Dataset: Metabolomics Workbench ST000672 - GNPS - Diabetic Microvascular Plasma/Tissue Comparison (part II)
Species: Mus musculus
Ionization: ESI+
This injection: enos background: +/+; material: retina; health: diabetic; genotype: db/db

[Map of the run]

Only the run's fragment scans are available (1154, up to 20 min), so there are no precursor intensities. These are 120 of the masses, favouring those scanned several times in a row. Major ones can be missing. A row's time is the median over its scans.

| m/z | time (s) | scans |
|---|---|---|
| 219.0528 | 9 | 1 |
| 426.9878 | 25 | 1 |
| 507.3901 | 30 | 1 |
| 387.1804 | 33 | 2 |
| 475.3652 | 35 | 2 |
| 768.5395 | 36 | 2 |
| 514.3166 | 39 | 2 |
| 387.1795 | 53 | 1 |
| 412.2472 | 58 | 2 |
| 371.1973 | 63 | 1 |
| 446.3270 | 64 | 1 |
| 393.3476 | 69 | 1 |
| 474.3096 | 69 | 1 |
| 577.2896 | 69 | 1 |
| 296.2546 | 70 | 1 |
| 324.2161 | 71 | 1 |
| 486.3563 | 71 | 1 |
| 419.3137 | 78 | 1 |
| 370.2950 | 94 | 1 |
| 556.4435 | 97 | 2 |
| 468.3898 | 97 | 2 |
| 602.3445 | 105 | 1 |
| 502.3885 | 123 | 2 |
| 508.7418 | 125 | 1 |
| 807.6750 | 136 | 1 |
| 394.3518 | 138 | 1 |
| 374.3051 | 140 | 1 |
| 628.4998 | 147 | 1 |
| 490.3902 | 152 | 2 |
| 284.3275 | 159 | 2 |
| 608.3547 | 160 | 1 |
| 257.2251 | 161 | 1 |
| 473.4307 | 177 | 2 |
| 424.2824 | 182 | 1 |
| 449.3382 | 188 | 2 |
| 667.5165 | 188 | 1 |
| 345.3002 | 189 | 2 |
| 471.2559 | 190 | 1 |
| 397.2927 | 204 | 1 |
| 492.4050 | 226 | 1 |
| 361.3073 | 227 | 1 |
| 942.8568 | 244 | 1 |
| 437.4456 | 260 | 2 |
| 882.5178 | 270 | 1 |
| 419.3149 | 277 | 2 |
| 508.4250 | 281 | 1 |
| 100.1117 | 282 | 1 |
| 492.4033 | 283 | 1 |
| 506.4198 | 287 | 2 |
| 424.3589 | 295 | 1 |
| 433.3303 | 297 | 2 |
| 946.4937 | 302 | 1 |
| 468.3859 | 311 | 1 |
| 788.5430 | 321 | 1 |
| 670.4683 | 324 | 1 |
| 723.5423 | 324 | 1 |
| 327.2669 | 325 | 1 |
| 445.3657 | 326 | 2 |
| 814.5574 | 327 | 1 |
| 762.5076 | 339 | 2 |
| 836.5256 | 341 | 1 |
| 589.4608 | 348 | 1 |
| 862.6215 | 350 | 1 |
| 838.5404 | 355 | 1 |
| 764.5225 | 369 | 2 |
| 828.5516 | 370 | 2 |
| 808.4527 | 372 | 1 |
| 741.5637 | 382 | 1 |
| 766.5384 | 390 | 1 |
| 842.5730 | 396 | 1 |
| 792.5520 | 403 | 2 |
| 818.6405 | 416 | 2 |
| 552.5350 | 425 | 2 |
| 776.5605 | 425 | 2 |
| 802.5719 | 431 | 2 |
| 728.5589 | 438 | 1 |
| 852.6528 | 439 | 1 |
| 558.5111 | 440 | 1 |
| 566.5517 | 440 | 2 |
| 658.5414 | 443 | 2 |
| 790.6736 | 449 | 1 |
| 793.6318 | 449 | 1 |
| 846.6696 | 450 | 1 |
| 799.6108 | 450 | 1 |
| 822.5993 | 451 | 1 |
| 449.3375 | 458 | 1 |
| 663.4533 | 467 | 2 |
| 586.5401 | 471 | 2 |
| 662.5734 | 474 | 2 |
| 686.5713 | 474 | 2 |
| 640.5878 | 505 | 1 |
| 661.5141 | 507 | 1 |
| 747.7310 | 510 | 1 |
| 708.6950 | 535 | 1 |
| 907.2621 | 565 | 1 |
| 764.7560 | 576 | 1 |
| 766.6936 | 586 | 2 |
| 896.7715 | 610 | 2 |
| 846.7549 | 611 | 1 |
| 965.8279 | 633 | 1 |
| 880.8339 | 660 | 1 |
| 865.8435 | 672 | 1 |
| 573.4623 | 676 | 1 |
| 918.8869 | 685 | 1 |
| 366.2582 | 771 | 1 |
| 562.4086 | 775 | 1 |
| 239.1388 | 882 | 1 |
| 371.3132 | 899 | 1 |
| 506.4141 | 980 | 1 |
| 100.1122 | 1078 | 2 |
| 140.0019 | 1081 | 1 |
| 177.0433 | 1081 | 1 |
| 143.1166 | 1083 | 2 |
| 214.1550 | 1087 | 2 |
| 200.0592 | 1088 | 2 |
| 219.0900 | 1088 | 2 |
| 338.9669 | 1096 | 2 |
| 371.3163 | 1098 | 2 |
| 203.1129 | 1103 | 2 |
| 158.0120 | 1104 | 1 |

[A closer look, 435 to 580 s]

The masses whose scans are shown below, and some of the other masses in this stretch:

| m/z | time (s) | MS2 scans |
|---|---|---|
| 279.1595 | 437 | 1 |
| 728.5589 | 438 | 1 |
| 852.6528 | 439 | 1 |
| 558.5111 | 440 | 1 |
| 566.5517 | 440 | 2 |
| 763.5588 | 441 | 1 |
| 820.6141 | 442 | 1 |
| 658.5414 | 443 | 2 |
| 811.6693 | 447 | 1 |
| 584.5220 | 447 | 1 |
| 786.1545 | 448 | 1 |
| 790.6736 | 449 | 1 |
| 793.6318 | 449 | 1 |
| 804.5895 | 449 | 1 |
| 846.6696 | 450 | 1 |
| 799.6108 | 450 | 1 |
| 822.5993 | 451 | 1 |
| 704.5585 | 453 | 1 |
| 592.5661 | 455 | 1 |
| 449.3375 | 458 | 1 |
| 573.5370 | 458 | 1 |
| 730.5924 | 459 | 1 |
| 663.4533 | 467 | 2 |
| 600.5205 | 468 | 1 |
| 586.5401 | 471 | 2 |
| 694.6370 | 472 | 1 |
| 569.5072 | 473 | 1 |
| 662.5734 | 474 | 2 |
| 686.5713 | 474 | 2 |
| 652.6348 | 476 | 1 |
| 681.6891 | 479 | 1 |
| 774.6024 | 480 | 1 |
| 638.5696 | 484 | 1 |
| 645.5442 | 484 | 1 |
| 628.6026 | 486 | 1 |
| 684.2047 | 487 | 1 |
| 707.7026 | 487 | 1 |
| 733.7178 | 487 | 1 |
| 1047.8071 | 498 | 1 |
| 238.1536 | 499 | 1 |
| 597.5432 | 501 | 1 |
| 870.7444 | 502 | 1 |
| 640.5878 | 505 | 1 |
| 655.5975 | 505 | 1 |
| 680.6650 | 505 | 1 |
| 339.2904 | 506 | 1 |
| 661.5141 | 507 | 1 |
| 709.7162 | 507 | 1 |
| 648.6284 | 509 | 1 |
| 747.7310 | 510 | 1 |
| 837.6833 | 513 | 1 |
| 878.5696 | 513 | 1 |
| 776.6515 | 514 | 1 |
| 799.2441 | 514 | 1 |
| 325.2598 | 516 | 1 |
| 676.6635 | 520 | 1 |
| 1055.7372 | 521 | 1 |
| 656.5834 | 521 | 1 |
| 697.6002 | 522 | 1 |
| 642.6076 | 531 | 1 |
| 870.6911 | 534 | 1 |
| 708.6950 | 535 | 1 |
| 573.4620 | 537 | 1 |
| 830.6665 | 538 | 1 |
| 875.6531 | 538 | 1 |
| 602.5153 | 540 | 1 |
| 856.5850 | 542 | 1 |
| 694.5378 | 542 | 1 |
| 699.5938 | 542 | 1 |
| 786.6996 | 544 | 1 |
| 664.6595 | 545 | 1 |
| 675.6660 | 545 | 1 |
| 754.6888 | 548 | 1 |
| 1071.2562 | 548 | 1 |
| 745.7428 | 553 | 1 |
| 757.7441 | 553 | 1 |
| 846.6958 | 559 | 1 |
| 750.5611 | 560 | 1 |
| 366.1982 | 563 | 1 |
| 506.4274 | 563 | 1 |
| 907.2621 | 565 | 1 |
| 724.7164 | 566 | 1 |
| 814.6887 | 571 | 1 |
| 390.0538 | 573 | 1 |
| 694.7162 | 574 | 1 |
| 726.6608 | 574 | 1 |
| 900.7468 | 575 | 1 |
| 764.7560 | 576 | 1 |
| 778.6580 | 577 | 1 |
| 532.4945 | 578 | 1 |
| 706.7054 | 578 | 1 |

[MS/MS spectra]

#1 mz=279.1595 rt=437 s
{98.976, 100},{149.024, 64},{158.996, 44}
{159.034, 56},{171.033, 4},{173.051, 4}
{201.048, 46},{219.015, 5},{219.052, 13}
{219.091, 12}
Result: Likely calcium adduct ion: CaC10H27N2O4+. Confidence 0.73.

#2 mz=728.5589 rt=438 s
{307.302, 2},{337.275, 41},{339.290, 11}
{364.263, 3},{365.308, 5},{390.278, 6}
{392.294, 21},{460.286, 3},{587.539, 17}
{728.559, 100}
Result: Tentatively the lipid PE O-36:3 (C41H78NO7P, [M+H]+). Confidence 0.52.
Peak assignments:
  728.559 C41H79NO7P+ precursor
  587.539 C39H71O3+
  460.286 C23H43NO6P+
  339.290 C21H39O3+
  337.275 C21H37O3+
  307.302 C21H39O+

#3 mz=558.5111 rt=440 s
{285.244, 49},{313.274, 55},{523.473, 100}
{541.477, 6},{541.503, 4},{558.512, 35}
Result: DG 14:0_16:0, C33H64O5, [M+NH4]+; diacylglycerol by its class-specific fragments.
Peak assignments:
  558.512 C33H68NO5+ precursor
  523.473 C33H63O4+ (H2O + NH3 lost)
  313.274 C19H37O3+
  285.244 C17H33O3+

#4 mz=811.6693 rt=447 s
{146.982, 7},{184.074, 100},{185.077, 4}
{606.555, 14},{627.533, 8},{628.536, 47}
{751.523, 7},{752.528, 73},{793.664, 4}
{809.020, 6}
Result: [M+H]+ of SM 42:3;O2, C47H91N2O6P.

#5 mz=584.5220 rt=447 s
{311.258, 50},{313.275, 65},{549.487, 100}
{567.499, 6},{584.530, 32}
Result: Lipid: DG 16:0_16:1 (C35H66O5, [M+NH4]+).
Peak assignments:
  584.530 C35H70NO5+ precursor
  567.499 C35H67O5+ (NH3 lost)
  549.487 C35H65O4+ (H2O + NH3 lost)
  313.275 C19H37O3+
  311.258 C19H35O3+

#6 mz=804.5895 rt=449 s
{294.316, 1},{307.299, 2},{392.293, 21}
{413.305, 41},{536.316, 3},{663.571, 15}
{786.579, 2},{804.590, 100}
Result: Tentatively the lipid PE O-42:7 (C47H82NO7P, [M+H]+). Confidence 0.63.
Peak assignments:
  804.590 C47H83NO7P+ precursor
  663.571 C45H75O3+
  536.316 C29H47NO6P+

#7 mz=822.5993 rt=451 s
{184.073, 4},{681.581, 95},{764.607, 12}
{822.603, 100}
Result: PE 42:5, C47H84NO8P, [M+H]+; phosphatidylethanolamine by its class-specific fragments.

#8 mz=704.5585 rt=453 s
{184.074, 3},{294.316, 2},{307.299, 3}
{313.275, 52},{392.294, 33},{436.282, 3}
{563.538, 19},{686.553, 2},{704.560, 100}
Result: Likely formula C39H78NO7P ([M+H]+, ion C39H79NO7P+). Confidence 1.00. Likely class: Glycerophospholipids.
Peak assignments:
  704.560 C39H79NO7P+ precursor
  563.538 C37H71O3+
  436.282 C21H43NO6P+
  392.294 C20H43NO4P+
  313.275 C19H37O3+
  307.299 C21H39O+
  294.316 C20H40N+
  184.074 C5H15NO4P+

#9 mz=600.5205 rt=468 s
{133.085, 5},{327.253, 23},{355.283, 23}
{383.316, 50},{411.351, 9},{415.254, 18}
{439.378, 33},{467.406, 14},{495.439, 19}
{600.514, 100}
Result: [M+NH4]+ of TG 32:0, C35H66O6 (rule-based lipid annotation).
Peak assignments:
  600.514 C35H70NO6+ precursor
  495.439 C31H59O4+
  439.378 C27H51O4+
  383.316 C23H43O4+
  355.283 C21H39O4+
  327.253 C19H35O4+

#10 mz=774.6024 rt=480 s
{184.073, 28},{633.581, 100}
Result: The ion is C43H85NO8P+. Confidence 0.95. Likely class: Glycerophospholipids.
Peak assignments:
  633.581 C41H77O4+
  184.073 C5H15NO4P+

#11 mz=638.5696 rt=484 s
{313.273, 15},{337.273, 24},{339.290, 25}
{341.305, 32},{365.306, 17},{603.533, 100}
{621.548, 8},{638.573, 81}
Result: diacylglycerol; DG 36:2; C39H72O5; [M+NH4]+.
Peak assignments:
  638.573 C39H76NO5+ precursor
  621.548 C39H73O5+ (NH3 lost)
  603.533 C39H71O4+ (H2O + NH3 lost)
  365.306 C23H41O3+
  341.305 C21H41O3+
  339.290 C21H39O3+
  337.273 C21H37O3+
  313.273 C19H37O3+

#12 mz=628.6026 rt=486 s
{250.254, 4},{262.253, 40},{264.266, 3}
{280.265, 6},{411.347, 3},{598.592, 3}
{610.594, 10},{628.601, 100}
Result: The ion is C42H78NO2+. Confidence 1.00.
Peak assignments:
  628.601 C42H78NO2+ precursor
  610.594 C42H76NO+ (H2O lost)
  598.592 C41H76NO+ (CH2O lost)
  280.265 C18H34NO+
  262.253 C18H32N+
  250.254 C17H32N+

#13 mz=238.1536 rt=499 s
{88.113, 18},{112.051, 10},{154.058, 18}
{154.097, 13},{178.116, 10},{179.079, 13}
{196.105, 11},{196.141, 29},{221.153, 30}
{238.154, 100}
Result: Small ions: 154.097 C7H12N3O+, 88.113 C5H14N+.

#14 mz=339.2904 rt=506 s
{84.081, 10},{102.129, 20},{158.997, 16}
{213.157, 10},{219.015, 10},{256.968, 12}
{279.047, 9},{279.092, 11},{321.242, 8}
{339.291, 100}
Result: Small ions: 102.129 C6H16N+, 84.081 C5H10N+. Possible markers: 84.081 (lysine or pipecolate immonium).

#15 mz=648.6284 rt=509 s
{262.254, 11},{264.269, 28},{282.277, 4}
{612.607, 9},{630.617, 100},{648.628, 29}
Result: The ion is C42H82NO3+. Confidence 1.00. Likely class: Sphingolipids.
Peak assignments:
  648.628 C42H82NO3+ precursor
  630.617 C42H80NO2+ (H2O lost)
  612.607 C42H78NO+ (2 H2O lost)
  264.269 C18H34N+
  262.254 C18H32N+

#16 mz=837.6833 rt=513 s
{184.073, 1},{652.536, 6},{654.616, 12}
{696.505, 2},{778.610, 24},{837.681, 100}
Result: Likely formula C47H95N2O6P ([M+Na]+, ion C47H95N2NaO6P+). Confidence 0.91.
Peak assignments:
  837.681 C47H95N2NaO6P+ precursor
  778.610 C44H86NNaO6P+ (C3H9N lost)

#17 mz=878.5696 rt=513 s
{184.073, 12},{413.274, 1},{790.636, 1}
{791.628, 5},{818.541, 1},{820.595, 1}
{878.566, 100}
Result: phosphatidylcholine; PC 44:12; C52H80NO8P; [M+H]+.
Peak assignments:
  878.566 C52H81NO8P+ precursor
  184.073 C5H15NO4P+

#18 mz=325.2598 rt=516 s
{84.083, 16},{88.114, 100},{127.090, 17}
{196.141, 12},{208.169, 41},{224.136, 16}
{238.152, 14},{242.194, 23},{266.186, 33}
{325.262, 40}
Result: Precursor loses C3H9N to 266.186.

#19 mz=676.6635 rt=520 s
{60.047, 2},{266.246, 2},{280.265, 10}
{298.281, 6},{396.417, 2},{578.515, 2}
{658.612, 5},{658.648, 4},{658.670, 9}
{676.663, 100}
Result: Tentatively the lipid Cer 44:2;O2 (C44H85NO3, [M+H]+).

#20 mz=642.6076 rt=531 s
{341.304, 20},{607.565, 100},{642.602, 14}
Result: Ion formula probably C39H80NO5+.
Peak assignments:
  642.602 C39H80NO5+ precursor
  607.565 C39H75O4+ (H2O + NH3 lost)
  341.304 C21H41O3+

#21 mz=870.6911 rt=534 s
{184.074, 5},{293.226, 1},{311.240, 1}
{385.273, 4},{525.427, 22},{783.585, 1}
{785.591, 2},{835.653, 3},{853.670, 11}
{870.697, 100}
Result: Tentatively the lipid PC 42:2 (C50H96NO8P, [M+H]+). A better scan would help confirm this. Confidence 0.68.
Peak assignments:
  870.697 C50H97NO8P+ precursor
  853.670 C50H94O8P+ (NH3 lost)
  525.427 C28H62O6P+
  184.074 C5H15NO4P+

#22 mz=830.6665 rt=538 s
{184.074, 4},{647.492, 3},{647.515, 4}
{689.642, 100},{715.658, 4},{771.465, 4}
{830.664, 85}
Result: Level 3: PE 42:1 | C47H92NO8P | [M+H]+.
Peak assignments:
  830.664 C47H93NO8P+ precursor
  689.642 C45H85O4+

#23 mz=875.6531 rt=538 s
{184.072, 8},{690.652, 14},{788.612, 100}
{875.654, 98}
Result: Ion formula probably C50H93NaO8P+. This ion alone may not settle the call.

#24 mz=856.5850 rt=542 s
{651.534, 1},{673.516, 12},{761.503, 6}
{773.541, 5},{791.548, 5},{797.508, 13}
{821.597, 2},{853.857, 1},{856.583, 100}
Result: Likely formula C48H84NO8P ([M+Na]+, ion C48H84NNaO8P+). Confidence 0.73. Likely class: Glycerophospholipids.
Peak assignments:
  856.583 C48H84NNaO8P+ precursor
  797.508 C45H75NaO8P+ (C3H9N lost)
  773.541 C45H76NO7P+•

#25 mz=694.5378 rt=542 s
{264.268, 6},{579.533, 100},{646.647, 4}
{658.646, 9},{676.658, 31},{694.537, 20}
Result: The ion is C37H77NO8P+.

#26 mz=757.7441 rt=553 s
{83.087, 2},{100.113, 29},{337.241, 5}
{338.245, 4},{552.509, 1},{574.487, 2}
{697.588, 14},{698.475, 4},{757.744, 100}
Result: Small ions: 100.113 C6H14N+, 83.087 C6H11+.

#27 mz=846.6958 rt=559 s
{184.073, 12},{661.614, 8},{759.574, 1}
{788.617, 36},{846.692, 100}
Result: Tentatively the lipid PC 40:0 (C48H96NO8P, [M+H]+). Confidence 0.68.
Peak assignments:
  846.692 C48H97NO8P+ precursor
  788.617 C44H87NO8P+ (C4H10 lost)
  661.614 C43H81O4+
  184.073 C5H15NO4P+

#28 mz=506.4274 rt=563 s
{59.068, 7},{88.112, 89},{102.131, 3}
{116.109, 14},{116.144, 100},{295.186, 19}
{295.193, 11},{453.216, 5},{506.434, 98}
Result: Small ions: 116.144 C7H18N+, 88.112 C5H14N+.

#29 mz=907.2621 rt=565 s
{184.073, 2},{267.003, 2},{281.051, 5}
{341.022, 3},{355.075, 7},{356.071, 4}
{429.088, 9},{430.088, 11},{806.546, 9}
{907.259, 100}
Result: Reads as siloxane background ion. Confidence 0.95.

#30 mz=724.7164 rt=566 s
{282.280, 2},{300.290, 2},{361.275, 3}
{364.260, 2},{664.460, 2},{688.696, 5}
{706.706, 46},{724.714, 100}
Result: Likely formula C46H93NO4 ([M+H]+, ion C46H94NO4+). Confidence 0.96.
Peak assignments:
  724.714 C46H94NO4+ precursor
  706.706 C46H92NO3+ (H2O lost)
  688.696 C46H90NO2+ (2 H2O lost)
  300.290 C18H38NO2+
  282.280 C18H36NO+

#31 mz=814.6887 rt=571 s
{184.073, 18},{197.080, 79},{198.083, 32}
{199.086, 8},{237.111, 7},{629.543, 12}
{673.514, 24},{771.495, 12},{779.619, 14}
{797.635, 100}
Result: The ion is C51H92NO6+. A better scan would help confirm this.

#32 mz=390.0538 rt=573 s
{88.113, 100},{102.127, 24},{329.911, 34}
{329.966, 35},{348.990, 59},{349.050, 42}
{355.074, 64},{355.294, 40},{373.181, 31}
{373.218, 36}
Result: Small ions: 88.113 C5H14N+.

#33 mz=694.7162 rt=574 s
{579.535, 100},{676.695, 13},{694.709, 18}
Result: Reads as inorganic or metal-containing ion. Confidence 0.80.

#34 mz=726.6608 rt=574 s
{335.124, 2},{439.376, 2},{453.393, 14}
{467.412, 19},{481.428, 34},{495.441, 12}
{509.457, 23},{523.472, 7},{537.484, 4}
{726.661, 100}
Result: [M+NH4]+ of TG 41:0, C44H84O6 (rule-based lipid annotation).
Peak assignments:
  726.661 C44H88NO6+ precursor
  523.472 C33H63O4+
  509.457 C32H61O4+
  495.441 C31H59O4+
  481.428 C30H57O4+
  467.412 C29H55O4+
  453.393 C28H53O4+

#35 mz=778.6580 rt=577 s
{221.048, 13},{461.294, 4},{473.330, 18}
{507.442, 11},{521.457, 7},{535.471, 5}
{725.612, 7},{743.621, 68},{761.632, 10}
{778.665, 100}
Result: Precursor loses NH3 to 761.632, H2O + NH3 to 743.621.

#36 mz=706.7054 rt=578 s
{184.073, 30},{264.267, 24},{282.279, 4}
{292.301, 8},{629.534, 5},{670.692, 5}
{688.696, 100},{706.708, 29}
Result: Precursor loses H2O to 688.696. Ranked ion formulas (unconfirmed): C46H92NO3+, score 0.95. Top candidate: [M+H]+ of C46H91NO3. Under C46H92NO3+: peaks explained: 688.696 C46H90NO2+, 670.692 C46H88NO+, 292.301 C20H38N+, 282.279 C18H36NO+.

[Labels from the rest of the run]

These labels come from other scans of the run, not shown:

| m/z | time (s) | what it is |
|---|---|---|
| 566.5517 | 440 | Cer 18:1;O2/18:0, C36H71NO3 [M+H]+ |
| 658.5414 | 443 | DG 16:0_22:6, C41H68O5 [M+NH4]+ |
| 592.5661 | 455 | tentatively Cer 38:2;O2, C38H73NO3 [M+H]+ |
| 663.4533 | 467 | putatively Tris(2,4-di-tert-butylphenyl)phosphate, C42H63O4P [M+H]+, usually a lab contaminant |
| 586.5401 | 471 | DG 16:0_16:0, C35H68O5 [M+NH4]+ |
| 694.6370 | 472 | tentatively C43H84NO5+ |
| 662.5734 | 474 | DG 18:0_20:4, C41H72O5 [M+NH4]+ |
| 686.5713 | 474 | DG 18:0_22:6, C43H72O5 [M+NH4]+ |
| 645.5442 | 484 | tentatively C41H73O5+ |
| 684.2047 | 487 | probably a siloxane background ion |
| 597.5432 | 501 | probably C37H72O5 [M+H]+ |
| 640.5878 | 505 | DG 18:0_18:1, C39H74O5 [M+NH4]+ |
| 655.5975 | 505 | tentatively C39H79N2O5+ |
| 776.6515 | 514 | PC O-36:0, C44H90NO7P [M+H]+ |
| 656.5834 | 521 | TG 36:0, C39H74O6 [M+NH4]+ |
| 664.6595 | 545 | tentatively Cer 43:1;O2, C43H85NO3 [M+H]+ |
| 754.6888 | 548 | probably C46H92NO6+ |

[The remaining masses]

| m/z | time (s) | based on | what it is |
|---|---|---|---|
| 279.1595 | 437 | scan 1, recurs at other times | probably a calcium adduct ion (perhaps background, or a peak's tail) |
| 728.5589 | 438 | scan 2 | tentatively PE O-36:3, C41H78NO7P [M+H]+ |
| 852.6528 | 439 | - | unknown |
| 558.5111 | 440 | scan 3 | DG 14:0_16:0, C33H64O5 [M+NH4]+ |
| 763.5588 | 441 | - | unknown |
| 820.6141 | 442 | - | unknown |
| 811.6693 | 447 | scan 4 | likely SM 42:3;O2, C47H91N2O6P [M+H]+ |
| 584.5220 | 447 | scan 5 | DG 16:0_16:1, C35H66O5 [M+NH4]+ |
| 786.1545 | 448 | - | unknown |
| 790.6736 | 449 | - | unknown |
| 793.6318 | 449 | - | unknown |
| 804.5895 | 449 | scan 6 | tentatively PE O-42:7, C47H82NO7P [M+H]+ |
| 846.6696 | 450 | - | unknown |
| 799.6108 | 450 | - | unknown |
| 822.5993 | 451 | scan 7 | PE 42:5, C47H84NO8P [M+H]+ |
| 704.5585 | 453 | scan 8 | probably C39H78NO7P [M+H]+ |
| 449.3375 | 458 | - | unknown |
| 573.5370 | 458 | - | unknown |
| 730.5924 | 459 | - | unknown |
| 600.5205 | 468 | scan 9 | TG 32:0, C35H66O6 [M+NH4]+ |
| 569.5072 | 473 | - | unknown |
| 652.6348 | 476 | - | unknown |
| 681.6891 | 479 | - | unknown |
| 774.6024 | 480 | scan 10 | C43H85NO8P+ |
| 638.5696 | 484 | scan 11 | DG 36:2, C39H72O5 [M+NH4]+ |
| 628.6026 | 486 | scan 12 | C42H78NO2+ |
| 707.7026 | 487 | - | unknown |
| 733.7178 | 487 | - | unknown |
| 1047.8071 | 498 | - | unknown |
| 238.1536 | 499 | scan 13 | unknown |
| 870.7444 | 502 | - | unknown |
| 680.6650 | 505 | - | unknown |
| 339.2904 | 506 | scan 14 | unknown |
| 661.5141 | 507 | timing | probably [M+K]+ of the molecule that gives 640.5878 (DG 18:0_18:1) |
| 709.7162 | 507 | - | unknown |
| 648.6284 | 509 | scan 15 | C42H82NO3+ |
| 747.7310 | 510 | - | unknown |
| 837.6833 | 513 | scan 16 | probably C47H95N2O6P [M+Na]+ |
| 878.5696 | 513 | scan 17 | PC 44:12, C52H80NO8P [M+H]+ |
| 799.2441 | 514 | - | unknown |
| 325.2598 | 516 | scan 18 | unknown |
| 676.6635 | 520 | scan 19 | tentatively Cer 44:2;O2, C44H85NO3 [M+H]+ |
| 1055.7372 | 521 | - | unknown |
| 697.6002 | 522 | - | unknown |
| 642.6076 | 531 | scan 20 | tentatively C39H80NO5+ |
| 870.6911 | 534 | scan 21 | tentatively PC 42:2, C50H96NO8P [M+H]+ |
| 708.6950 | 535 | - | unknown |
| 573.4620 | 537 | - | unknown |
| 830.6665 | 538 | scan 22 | PE 42:1, C47H92NO8P [M+H]+ |
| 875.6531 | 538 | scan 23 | tentatively C50H93NaO8P+ |
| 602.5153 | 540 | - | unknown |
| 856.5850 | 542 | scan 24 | probably C48H84NO8P [M+Na]+ |
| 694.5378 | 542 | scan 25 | probably C37H77NO8P+ |
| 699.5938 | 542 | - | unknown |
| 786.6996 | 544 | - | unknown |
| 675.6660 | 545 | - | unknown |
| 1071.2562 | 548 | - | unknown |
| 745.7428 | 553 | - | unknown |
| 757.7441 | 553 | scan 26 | unknown |
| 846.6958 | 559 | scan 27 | tentatively PC 40:0, C48H96NO8P [M+H]+ |
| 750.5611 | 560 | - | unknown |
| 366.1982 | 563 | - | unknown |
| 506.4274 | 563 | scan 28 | unknown |
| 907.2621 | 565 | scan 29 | probably a siloxane background ion |
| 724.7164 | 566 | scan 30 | probably C46H93NO4 [M+H]+ |
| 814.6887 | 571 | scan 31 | probably C51H92NO6+ |
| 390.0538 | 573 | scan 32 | unknown |
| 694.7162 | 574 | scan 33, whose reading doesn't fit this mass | unknown |
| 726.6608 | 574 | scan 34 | TG 41:0, C44H84O6 [M+NH4]+ |
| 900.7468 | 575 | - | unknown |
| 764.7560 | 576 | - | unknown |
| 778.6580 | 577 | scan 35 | unknown |
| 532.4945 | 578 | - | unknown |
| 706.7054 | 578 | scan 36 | unknown |

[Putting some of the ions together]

- At 505 s, 2 masses probably come from one molecule, DG 18:0_18:1 (C39H74O5): 640.5878 [M+NH4]+ and 661.5141 [M+K]+.